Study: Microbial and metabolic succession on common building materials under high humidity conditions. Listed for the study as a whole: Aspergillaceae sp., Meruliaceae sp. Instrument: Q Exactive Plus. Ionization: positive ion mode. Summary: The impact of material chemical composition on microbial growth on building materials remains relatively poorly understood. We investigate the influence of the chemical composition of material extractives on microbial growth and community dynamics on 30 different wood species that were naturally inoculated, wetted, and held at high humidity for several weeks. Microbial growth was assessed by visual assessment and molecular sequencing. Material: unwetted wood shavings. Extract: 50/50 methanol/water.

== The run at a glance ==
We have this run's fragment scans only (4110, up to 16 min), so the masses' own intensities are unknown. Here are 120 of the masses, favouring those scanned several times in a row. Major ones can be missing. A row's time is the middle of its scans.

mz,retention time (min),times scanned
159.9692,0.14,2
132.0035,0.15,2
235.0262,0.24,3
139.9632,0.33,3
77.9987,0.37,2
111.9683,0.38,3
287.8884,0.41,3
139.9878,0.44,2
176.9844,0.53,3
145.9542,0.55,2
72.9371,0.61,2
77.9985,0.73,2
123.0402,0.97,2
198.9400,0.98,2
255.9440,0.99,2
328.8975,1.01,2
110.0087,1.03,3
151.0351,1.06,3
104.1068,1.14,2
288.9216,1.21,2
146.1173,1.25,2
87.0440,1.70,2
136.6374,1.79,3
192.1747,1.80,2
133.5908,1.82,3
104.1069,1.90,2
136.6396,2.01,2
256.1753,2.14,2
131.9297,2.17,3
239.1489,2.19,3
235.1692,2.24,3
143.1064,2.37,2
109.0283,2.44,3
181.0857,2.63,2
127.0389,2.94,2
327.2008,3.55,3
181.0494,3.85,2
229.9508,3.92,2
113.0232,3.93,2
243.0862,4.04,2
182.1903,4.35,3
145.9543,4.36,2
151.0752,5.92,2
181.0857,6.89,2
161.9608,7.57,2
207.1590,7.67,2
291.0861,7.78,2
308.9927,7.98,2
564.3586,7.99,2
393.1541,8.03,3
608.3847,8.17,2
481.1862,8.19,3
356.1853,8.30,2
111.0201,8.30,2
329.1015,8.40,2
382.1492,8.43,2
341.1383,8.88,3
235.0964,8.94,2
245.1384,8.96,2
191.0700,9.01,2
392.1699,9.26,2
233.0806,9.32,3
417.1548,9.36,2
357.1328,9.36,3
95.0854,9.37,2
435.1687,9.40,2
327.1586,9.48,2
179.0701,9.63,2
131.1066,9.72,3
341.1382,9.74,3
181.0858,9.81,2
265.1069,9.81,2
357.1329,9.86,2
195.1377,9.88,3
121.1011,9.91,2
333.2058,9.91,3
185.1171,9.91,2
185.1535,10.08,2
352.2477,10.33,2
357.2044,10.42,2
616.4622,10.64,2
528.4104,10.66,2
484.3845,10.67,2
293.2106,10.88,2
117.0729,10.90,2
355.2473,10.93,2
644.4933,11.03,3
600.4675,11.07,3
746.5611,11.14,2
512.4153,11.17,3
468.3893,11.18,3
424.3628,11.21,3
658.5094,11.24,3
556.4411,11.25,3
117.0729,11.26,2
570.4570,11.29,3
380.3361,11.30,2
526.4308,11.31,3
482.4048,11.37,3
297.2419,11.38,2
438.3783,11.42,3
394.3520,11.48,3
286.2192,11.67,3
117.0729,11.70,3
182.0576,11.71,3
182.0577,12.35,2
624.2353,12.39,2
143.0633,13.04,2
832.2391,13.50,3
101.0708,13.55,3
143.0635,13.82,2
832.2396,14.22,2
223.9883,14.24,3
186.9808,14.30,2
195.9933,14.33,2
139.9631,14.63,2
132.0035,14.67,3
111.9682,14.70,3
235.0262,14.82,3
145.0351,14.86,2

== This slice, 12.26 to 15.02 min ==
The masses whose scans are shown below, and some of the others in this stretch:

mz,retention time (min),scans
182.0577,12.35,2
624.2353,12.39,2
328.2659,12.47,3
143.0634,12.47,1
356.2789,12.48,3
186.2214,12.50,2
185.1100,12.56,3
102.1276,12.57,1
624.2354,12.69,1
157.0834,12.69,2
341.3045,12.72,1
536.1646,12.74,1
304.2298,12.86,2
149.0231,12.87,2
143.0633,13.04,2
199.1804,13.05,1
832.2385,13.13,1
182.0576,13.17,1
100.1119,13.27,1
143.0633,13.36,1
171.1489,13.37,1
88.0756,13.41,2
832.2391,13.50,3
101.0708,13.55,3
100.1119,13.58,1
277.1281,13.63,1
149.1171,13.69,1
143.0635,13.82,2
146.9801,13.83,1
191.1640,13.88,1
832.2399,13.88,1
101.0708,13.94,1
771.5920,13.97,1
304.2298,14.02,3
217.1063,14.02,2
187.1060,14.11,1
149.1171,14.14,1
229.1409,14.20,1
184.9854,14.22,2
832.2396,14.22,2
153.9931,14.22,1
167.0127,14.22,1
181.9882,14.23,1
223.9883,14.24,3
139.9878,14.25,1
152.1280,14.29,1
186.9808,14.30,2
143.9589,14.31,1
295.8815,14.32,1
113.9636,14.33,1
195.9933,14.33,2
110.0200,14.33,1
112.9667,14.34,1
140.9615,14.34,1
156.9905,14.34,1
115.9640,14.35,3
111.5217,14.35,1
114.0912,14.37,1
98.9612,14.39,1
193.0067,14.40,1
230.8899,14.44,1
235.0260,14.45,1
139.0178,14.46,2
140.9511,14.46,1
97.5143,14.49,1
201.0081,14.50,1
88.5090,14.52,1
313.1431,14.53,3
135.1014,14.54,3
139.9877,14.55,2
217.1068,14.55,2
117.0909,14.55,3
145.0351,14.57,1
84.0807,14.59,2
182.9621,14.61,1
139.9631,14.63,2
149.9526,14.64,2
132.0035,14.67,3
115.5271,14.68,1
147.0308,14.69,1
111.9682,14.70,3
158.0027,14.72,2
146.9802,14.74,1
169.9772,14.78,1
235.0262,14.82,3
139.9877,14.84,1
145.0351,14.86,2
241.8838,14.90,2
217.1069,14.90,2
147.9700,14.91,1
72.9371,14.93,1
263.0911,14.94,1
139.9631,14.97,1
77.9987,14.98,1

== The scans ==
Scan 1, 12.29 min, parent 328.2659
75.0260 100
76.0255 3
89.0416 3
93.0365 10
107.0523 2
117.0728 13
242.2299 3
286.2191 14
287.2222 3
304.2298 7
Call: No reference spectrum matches. Formula candidates: C19H38NOS+, score 0.30. Neutral losses: C3H6 to 286.2191.

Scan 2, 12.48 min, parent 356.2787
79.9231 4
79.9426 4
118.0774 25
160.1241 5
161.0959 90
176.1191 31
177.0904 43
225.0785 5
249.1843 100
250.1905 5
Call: Ion formula probably C20H38NO4+. Estimated probability 0.78.
Peaks: 118.0774 C9H10+•; 161.0959 C11H13O+; 176.1191 C12H16O+•; 177.0904 C11H13O2+

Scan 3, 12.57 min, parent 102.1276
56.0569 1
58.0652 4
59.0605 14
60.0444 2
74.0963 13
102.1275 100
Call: The ion is C6H16N+. Estimated probability 1.00. Class: Organonitrogen compounds.
Peaks: 58.0652 C3H8N+ (C3H8 lost); 74.0963 C4H12N+ (C2H4 lost); 102.1275 C6H16N+ precursor

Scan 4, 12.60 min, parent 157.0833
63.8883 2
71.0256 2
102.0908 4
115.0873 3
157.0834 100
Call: The ion is C6H14NaO3+. Another ion of the same compound would help confirm this.

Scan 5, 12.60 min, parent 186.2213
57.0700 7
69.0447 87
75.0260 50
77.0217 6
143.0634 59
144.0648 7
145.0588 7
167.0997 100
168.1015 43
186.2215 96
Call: Ion formula probably C12H28N+. This scan alone may not settle the call. Some main peaks are unassigned, so the spectrum may be mixed.

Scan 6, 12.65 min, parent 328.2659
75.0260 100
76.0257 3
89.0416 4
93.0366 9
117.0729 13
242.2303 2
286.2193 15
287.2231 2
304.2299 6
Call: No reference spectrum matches. Formula candidates: C19H38NOS+, score 0.28. Neutral losses: C3H6 to 286.2193.

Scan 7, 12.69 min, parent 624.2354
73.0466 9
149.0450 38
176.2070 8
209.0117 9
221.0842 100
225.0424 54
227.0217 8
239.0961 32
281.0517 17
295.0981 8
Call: Reads as siloxane background ion. Estimated probability 0.95.

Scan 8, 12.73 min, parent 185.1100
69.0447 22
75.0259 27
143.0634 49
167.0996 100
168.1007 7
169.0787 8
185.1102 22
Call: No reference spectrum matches. Formula: undetermined. Neutral losses: H2O to 167.0996, C3H6 to 143.0634. Low-mass fragments fit 69.0447 C3H5N2+.

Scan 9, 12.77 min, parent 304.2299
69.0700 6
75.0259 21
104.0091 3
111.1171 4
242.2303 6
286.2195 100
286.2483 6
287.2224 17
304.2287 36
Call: Ion formula probably C16H34NO2S+. This scan alone may not settle the call. Estimated probability 0.77.
Ranked candidates for C16H33NO2S [M+H]+: 4-[[methyl(9-sulfanylnonyl)amino]methyl]oxan-4-ol, CN(CCCCCCCCCS)CC1(O)CCOCC1: 0.18; none of these: 0.82
Peaks: 69.0700 C5H9+; 75.0259 C3H7S+; 111.1171 C8H15+ (C8H19NO2S lost); 286.2195 C16H32NOS+ (H2O lost); 304.2287 C16H34NO2S+ precursor

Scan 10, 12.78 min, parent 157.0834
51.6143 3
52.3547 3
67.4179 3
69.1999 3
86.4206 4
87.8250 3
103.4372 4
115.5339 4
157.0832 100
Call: The ion is C6H14NaO3+. Another ion of the same compound would help confirm this.

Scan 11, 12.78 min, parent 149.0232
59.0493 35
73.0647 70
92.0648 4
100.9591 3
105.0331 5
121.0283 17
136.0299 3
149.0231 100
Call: The ion is C8H5O3+.

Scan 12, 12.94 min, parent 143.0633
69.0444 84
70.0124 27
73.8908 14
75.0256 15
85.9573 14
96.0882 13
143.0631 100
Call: C6H11N2S+; most likely C6H10N2S as [M+H]+. No structure assigned. This scan alone may not settle the call. Estimated probability 0.79.
Ranked candidates for C6H10N2S [M+H]+: 3-imidazol-1-ylpropane-1-thiol, SCCCn1ccnc1: 0.23; none of these: 0.77
Peaks: 69.0444 C3H5N2+ (C3H6S lost); 75.0256 C3H7S+ (C3H4N2 lost); 143.0631 C6H11N2S+ precursor

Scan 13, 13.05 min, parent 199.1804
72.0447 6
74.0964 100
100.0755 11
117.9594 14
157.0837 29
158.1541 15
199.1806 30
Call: C11H23N2O+; most likely C11H22N2O as [M+H]+. No structure assigned. Estimated probability 0.96.
Ranked candidates for C11H22N2O [M+H]+: 3-cyclohexyl-1,1-diethylurea, CCN(CC)C(=O)NC1CCCCC1: 0.35; none of these: 0.65
Peaks: 72.0447 C3H6NO+ (C8H17N lost); 74.0964 C4H12N+ (C7H11NO lost); 100.0755 C5H10NO+ (C6H13N lost); 158.1541 C9H20NO+ (C2H3N lost); 199.1806 C11H23N2O+ precursor

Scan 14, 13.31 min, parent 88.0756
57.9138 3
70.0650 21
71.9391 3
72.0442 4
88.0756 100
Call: C4H10NO+; most likely C4H9NO as [M+H]+. No structure assigned. Estimated probability 0.95.
Ranked candidates for C4H9NO [M+H]+: 2-(1-Aziridinyl)ethanol, OCCN1CC1: 0.32; 1-(methylamino)cyclopropan-1-ol, CNC1(O)CC1: 0.04; none of these: 0.64
Peaks: 70.0650 C4H8N+ (H2O lost); 72.0442 C3H6NO+ (CH4 lost); 88.0756 C4H10NO+ precursor

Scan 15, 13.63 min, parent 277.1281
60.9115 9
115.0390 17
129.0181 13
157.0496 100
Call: C12H20O7, seen as [M+H]+; assigned to Triethyl citrate, CCOC(=O)CC(O)(CC(=O)OCC)C(=O)OCC. Estimated probability 0.96. Class: Carboxylic acids and derivatives.
Ranked candidates for C12H20O7 [M+H]+: Triethyl citrate, CCOC(=O)CC(O)(CC(=O)OCC)C(=O)OCC: 0.96; none of these: 0.04
Peaks: 115.0390 C5H7O3+ (C7H14O4 lost); 129.0181 C5H5O4+ (C7H16O3 lost); 157.0496 C7H9O4+ (C5H12O3 lost)

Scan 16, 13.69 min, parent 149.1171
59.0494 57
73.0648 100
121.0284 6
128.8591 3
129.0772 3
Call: C7H17O3+; most likely C7H16O3 as [M+H]+. No structure assigned. Estimated probability 0.98.
Ranked candidates for C7H16O3 [M+H]+: 1-(1-methoxypropan-2-yloxy)propan-2-ol, COCC(C)OCC(C)O: 0.21; 2-(2-methoxypropoxy)propan-1-ol, COC(C)COC(C)CO: 0.03; none of these: 0.76
Peaks: 59.0494 C3H7O+ (C4H10O2 lost); 73.0648 C4H9O+ (C3H8O2 lost)

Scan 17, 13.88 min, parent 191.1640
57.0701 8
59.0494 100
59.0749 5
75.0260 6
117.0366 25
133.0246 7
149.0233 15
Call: C10H23O3+; most likely C10H22O3 as [M+H]+. No structure assigned. Estimated probability 0.93.
Ranked candidates for C10H22O3 [M+H]+: 1-(1-butoxypropan-2-yloxy)propan-2-ol, CCCCOCC(C)OCC(C)O: 0.17; 3-(3-butoxypropoxy)propan-1-ol, CCCCOCCCOCCCO (in silico): 0.03; none of these: 0.80
Peaks: 57.0701 C4H9+ (C6H14O3 lost); 59.0494 C3H7O+ (C7H16O2 lost)

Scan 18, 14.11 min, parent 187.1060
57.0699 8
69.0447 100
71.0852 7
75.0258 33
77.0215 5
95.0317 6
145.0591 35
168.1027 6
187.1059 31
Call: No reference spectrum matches. Formula: undetermined. Neutral losses: C3H6 to 145.0591. Low-mass fragments fit 71.0852 C5H11+, 69.0447 C3H5N2+, 57.0699 C4H9+.

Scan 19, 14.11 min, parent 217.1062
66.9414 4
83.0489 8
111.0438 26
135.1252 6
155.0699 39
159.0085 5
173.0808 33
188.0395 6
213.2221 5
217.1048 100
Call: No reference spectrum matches. Formula candidates: C10H17O5+, score 0.34.

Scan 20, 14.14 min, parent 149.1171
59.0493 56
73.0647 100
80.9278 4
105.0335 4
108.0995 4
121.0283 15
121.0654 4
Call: C7H17O3+; most likely C7H16O3 as [M+H]+. No structure assigned. Estimated probability 0.98.
Ranked candidates for C7H16O3 [M+H]+: 1-(1-methoxypropan-2-yloxy)propan-2-ol, COCC(C)OCC(C)O: 0.21; 2-(2-methoxypropoxy)propan-1-ol, COC(C)COC(C)CO: 0.03; none of these: 0.76
Peaks: 59.0493 C3H7O+ (C4H10O2 lost); 73.0647 C4H9O+ (C3H8O2 lost)

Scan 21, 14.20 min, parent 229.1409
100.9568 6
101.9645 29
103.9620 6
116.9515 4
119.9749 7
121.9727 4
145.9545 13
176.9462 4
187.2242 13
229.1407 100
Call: Reads as inorganic or metal-containing ion. Estimated probability 0.80.

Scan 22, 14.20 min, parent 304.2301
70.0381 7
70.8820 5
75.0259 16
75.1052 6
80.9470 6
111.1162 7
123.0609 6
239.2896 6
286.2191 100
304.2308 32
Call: Ion formula probably C16H34NO2S+. This scan alone may not settle the call. Estimated probability 0.89.
Ranked candidates for C16H33NO2S [M+H]+: 4-[[methyl(9-sulfanylnonyl)amino]methyl]oxan-4-ol, CN(CCCCCCCCCS)CC1(O)CCOCC1: 0.22; none of these: 0.78
Peaks: 75.0259 C3H7S+; 111.1162 C8H15+ (C8H19NO2S lost); 286.2191 C16H32NOS+ (H2O lost); 304.2308 C16H34NO2S+ precursor

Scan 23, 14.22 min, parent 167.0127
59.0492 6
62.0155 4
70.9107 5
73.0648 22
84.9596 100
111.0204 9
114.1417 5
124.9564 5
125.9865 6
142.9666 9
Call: Reads as inorganic or metal-containing ion. Estimated probability 0.80.

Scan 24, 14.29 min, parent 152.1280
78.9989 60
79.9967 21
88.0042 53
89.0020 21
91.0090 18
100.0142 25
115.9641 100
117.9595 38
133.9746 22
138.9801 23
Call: The ion is C6H18NO3+. Some main peaks are unassigned, so the spectrum may be mixed.

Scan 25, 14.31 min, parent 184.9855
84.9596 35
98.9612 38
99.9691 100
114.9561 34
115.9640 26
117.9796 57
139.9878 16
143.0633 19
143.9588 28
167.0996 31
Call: Reads as inorganic or metal-containing ion. Estimated probability 0.80.

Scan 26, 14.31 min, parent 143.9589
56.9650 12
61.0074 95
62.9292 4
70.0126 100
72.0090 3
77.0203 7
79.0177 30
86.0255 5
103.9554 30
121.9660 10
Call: Reads as inorganic or metal-containing ion. This scan alone may not settle the call. Estimated probability 0.78.

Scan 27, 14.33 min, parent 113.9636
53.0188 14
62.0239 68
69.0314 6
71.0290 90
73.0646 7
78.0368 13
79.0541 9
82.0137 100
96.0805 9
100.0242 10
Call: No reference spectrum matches. Formula: undetermined.

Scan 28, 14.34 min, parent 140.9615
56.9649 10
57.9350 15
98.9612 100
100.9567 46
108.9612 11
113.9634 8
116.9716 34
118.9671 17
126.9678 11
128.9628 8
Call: Reads as inorganic or metal-containing ion. Estimated probability 0.80.

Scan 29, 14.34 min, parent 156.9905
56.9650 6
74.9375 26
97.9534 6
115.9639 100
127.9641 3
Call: Reads as inorganic or metal-containing ion. Estimated probability 0.80.

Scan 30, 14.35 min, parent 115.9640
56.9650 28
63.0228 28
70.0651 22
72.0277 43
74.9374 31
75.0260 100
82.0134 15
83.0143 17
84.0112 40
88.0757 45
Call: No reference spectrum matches. Formula: undetermined.

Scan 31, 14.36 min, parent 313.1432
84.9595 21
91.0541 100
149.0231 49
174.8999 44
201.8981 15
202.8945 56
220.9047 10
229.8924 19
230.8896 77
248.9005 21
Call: Tentatively Benzyl butyl phthalate, CCCCOC(=O)c1ccccc1C(=O)OCc1ccccc1 or a related isomer (C19H20O4, [M+H]+). Some main peaks are unassigned, so the spectrum may be mixed.

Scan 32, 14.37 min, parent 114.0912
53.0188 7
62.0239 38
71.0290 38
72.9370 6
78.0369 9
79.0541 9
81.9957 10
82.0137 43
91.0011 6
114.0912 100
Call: C6H12NO+; most likely C6H11NO as [M+H]+. No structure assigned. Some main peaks are unassigned, so the spectrum may be mixed.

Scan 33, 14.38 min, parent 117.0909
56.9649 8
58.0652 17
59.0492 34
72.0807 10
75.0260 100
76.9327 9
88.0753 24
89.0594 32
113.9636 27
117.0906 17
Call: Ion formula probably C6H13O2+. Some main peaks are unassigned, so the spectrum may be mixed.

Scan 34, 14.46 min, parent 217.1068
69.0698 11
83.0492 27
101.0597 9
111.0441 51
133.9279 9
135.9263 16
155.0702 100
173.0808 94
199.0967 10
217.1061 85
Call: The ion is C10H17O5+. Estimated probability 0.99.
Peaks: 69.0698 C5H9+ (C5H8O5 lost); 83.0492 C5H7O+ (C5H10O4 lost); 101.0597 C5H9O2+ (C5H8O3 lost); 111.0441 C6H7O2+ (C4H10O3 lost); 155.0702 C8H11O3+ (C2H6O2 lost); 173.0808 C8H13O4+ (C2H4O lost); 199.0967 C10H15O4+ (H2O lost); 217.1061 C10H17O5+ precursor

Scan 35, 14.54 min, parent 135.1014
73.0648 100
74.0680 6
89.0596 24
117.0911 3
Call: The ion is C6H15O3+. Estimated probability 1.00. Class: Organooxygen compounds.
Peaks: 73.0648 C4H9O+ (C2H6O2 lost); 89.0596 C4H9O2+ (C2H6O lost)

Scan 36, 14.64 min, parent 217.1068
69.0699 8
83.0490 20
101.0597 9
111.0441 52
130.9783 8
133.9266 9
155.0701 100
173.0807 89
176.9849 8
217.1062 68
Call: The ion is C10H17O5+. Estimated probability 0.99.
Peaks: 69.0699 C5H9+ (C5H8O5 lost); 83.0490 C5H7O+ (C5H10O4 lost); 101.0597 C5H9O2+ (C5H8O3 lost); 111.0441 C6H7O2+ (C4H10O3 lost); 155.0701 C8H11O3+ (C2H6O2 lost); 173.0807 C8H13O4+ (C2H4O lost); 217.1062 C10H17O5+ precursor

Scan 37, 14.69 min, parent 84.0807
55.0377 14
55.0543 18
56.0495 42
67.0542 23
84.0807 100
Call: C5H10N+; most likely C5H9N as [M+H]+. No structure assigned. Estimated probability 0.96.
Peaks: 55.0543 C4H7+ (CH3N lost); 56.0495 C3H6N+ (C2H4 lost); 67.0542 C5H7+ (NH3 lost); 84.0807 C5H10N+ precursor

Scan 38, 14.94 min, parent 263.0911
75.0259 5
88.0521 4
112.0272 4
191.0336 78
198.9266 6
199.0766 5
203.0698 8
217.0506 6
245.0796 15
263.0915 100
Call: C14H15O5+; most likely C14H14O5 as [M+H]+. No structure assigned. Estimated probability 0.96.
Ranked candidates for C14H14O5 [M+H]+: Khellactone, CC1(C)Oc2ccc3ccc(=O)oc3c2C(O)C1O: 0.26; Rutaretin, CC(C)(O)C1Cc2cc3ccc(=O)oc3c(O)c2O1: 0.11; CC1(C)Oc2ccc3c(=O)ccoc3c2C(O)C1O: 0.09; Smyrindiol, CC(C)(O)C1Oc2cc3oc(=O)ccc3cc2C1O: 0.05; CC1(C)Oc2cc3oc(=O)ccc3cc2C(O)C1O: 0.03; none of these: 0.46
Peaks: 191.0336 C10H7O4+ (C4H8O lost); 203.0698 C12H11O3+ (C2H4O2 lost); 245.0796 C14H13O4+ (H2O lost); 263.0915 C14H15O5+ precursor

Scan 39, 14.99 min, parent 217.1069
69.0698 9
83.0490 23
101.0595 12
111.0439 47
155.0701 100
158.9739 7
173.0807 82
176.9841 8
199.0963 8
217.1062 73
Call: The ion is C10H17O5+. Estimated probability 0.99.
Peaks: 69.0698 C5H9+ (C5H8O5 lost); 83.0490 C5H7O+ (C5H10O4 lost); 101.0595 C5H9O2+ (C5H8O3 lost); 111.0439 C6H7O2+ (C4H10O3 lost); 155.0701 C8H11O3+ (C2H6O2 lost); 173.0807 C8H13O4+ (C2H4O lost); 199.0963 C10H15O4+ (H2O lost); 217.1062 C10H17O5+ precursor

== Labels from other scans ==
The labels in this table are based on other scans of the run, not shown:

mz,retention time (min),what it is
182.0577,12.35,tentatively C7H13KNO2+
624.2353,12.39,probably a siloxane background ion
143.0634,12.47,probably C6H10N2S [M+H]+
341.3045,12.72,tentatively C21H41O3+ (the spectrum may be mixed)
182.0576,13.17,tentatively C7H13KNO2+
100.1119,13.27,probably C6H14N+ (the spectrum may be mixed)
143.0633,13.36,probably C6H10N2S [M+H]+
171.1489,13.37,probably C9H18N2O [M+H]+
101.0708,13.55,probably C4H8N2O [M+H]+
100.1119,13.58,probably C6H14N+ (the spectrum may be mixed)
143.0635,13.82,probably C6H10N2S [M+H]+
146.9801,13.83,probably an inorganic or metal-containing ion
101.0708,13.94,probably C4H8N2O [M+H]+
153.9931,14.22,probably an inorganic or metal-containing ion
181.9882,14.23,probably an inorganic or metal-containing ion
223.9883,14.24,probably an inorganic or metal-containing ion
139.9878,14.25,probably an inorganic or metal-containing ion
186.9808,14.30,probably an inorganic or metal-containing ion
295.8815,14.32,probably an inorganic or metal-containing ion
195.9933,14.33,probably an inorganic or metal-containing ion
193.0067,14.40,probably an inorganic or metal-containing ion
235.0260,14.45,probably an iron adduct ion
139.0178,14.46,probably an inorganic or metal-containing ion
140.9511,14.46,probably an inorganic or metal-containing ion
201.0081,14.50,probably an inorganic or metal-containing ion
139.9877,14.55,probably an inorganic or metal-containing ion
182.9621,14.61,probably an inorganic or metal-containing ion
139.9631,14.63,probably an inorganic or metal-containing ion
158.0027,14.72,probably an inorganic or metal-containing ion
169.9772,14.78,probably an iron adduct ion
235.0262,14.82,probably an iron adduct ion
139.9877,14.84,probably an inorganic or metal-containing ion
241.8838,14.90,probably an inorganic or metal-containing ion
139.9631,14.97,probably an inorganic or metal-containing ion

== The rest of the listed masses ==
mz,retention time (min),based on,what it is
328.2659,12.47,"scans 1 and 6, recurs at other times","unlabelled (perhaps background, or a peak's tail)"
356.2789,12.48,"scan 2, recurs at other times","tentatively C20H38NO4+ (perhaps background, or a peak's tail)"
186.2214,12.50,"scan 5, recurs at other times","tentatively C12H28N+ (the spectrum may be mixed) (perhaps background, or a peak's tail)"
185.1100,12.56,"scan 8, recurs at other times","unlabelled (perhaps background, or a peak's tail)"
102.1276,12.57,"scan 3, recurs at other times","C6H16N+ (perhaps background, or a peak's tail)"
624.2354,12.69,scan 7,probably a siloxane background ion
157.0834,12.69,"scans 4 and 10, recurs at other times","probably C6H14NaO3+ (perhaps background, or a peak's tail)"
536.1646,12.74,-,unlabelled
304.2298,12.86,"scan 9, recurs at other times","tentatively C16H34NO2S+ (perhaps background, or a peak's tail)"
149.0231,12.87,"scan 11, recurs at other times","probably C8H5O3+ (perhaps background, or a peak's tail)"
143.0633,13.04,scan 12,probably C6H10N2S [M+H]+
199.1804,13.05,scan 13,probably C11H22N2O [M+H]+
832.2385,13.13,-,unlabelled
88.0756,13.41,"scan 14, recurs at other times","probably C4H9NO [M+H]+ (perhaps background, or a peak's tail)"
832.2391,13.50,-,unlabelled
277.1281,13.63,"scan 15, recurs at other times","Triethyl citrate, C12H20O7 [M+H]+, usually a lab contaminant (perhaps background, or a peak's tail)"
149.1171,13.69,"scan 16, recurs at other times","probably C7H16O3 [M+H]+ (perhaps background, or a peak's tail)"
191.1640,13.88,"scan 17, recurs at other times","probably C10H22O3 [M+H]+ (perhaps background, or a peak's tail)"
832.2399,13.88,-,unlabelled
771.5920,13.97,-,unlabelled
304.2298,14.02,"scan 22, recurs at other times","tentatively C16H34NO2S+ (perhaps background, or a peak's tail)"
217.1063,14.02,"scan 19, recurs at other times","unlabelled (perhaps background, or a peak's tail)"
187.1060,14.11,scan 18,unlabelled
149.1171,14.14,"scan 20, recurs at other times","probably C7H16O3 [M+H]+ (perhaps background, or a peak's tail)"
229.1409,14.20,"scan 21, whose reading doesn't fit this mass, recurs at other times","unlabelled (perhaps background, or a peak's tail)"
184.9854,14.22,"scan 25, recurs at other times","probably an inorganic or metal-containing ion (perhaps background, or a peak's tail)"
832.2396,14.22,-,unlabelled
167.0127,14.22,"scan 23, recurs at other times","probably an inorganic or metal-containing ion (perhaps background, or a peak's tail)"
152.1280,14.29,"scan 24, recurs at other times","probably C6H18NO3+ (the spectrum may be mixed) (perhaps background, or a peak's tail)"
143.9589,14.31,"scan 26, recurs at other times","probably an inorganic or metal-containing ion (perhaps background, or a peak's tail)"
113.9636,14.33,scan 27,unlabelled
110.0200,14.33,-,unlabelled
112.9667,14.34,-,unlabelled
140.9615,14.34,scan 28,probably an inorganic or metal-containing ion
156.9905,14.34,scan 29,probably an inorganic or metal-containing ion
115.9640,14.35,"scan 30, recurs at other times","unlabelled (perhaps background, or a peak's tail)"
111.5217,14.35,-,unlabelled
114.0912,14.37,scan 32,probably C6H11NO [M+H]+ (the spectrum may be mixed)
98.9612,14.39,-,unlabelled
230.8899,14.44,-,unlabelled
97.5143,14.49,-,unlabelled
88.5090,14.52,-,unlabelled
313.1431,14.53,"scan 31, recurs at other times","tentatively Benzyl butyl phthalate or an isomer, C19H20O4 [M+H]+ (the spectrum may be mixed), usually a lab contaminant (perhaps background, or a peak's tail)"
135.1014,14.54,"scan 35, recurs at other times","C6H15O3+ (perhaps background, or a peak's tail)"
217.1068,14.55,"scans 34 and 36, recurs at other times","C10H17O5+ (perhaps background, or a peak's tail)"
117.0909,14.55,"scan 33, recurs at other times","tentatively C6H13O2+ (the spectrum may be mixed) (perhaps background, or a peak's tail)"
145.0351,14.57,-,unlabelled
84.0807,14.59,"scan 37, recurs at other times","probably C5H9N [M+H]+ (perhaps background, or a peak's tail)"
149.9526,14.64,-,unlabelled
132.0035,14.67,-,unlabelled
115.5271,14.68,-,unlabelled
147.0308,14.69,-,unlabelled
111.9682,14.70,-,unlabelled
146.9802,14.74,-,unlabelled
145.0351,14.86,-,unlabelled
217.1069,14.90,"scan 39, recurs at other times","C10H17O5+ (perhaps background, or a peak's tail)"
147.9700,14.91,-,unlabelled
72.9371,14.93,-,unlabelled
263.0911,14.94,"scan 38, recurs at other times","probably C14H14O5 [M+H]+ (perhaps background, or a peak's tail)"
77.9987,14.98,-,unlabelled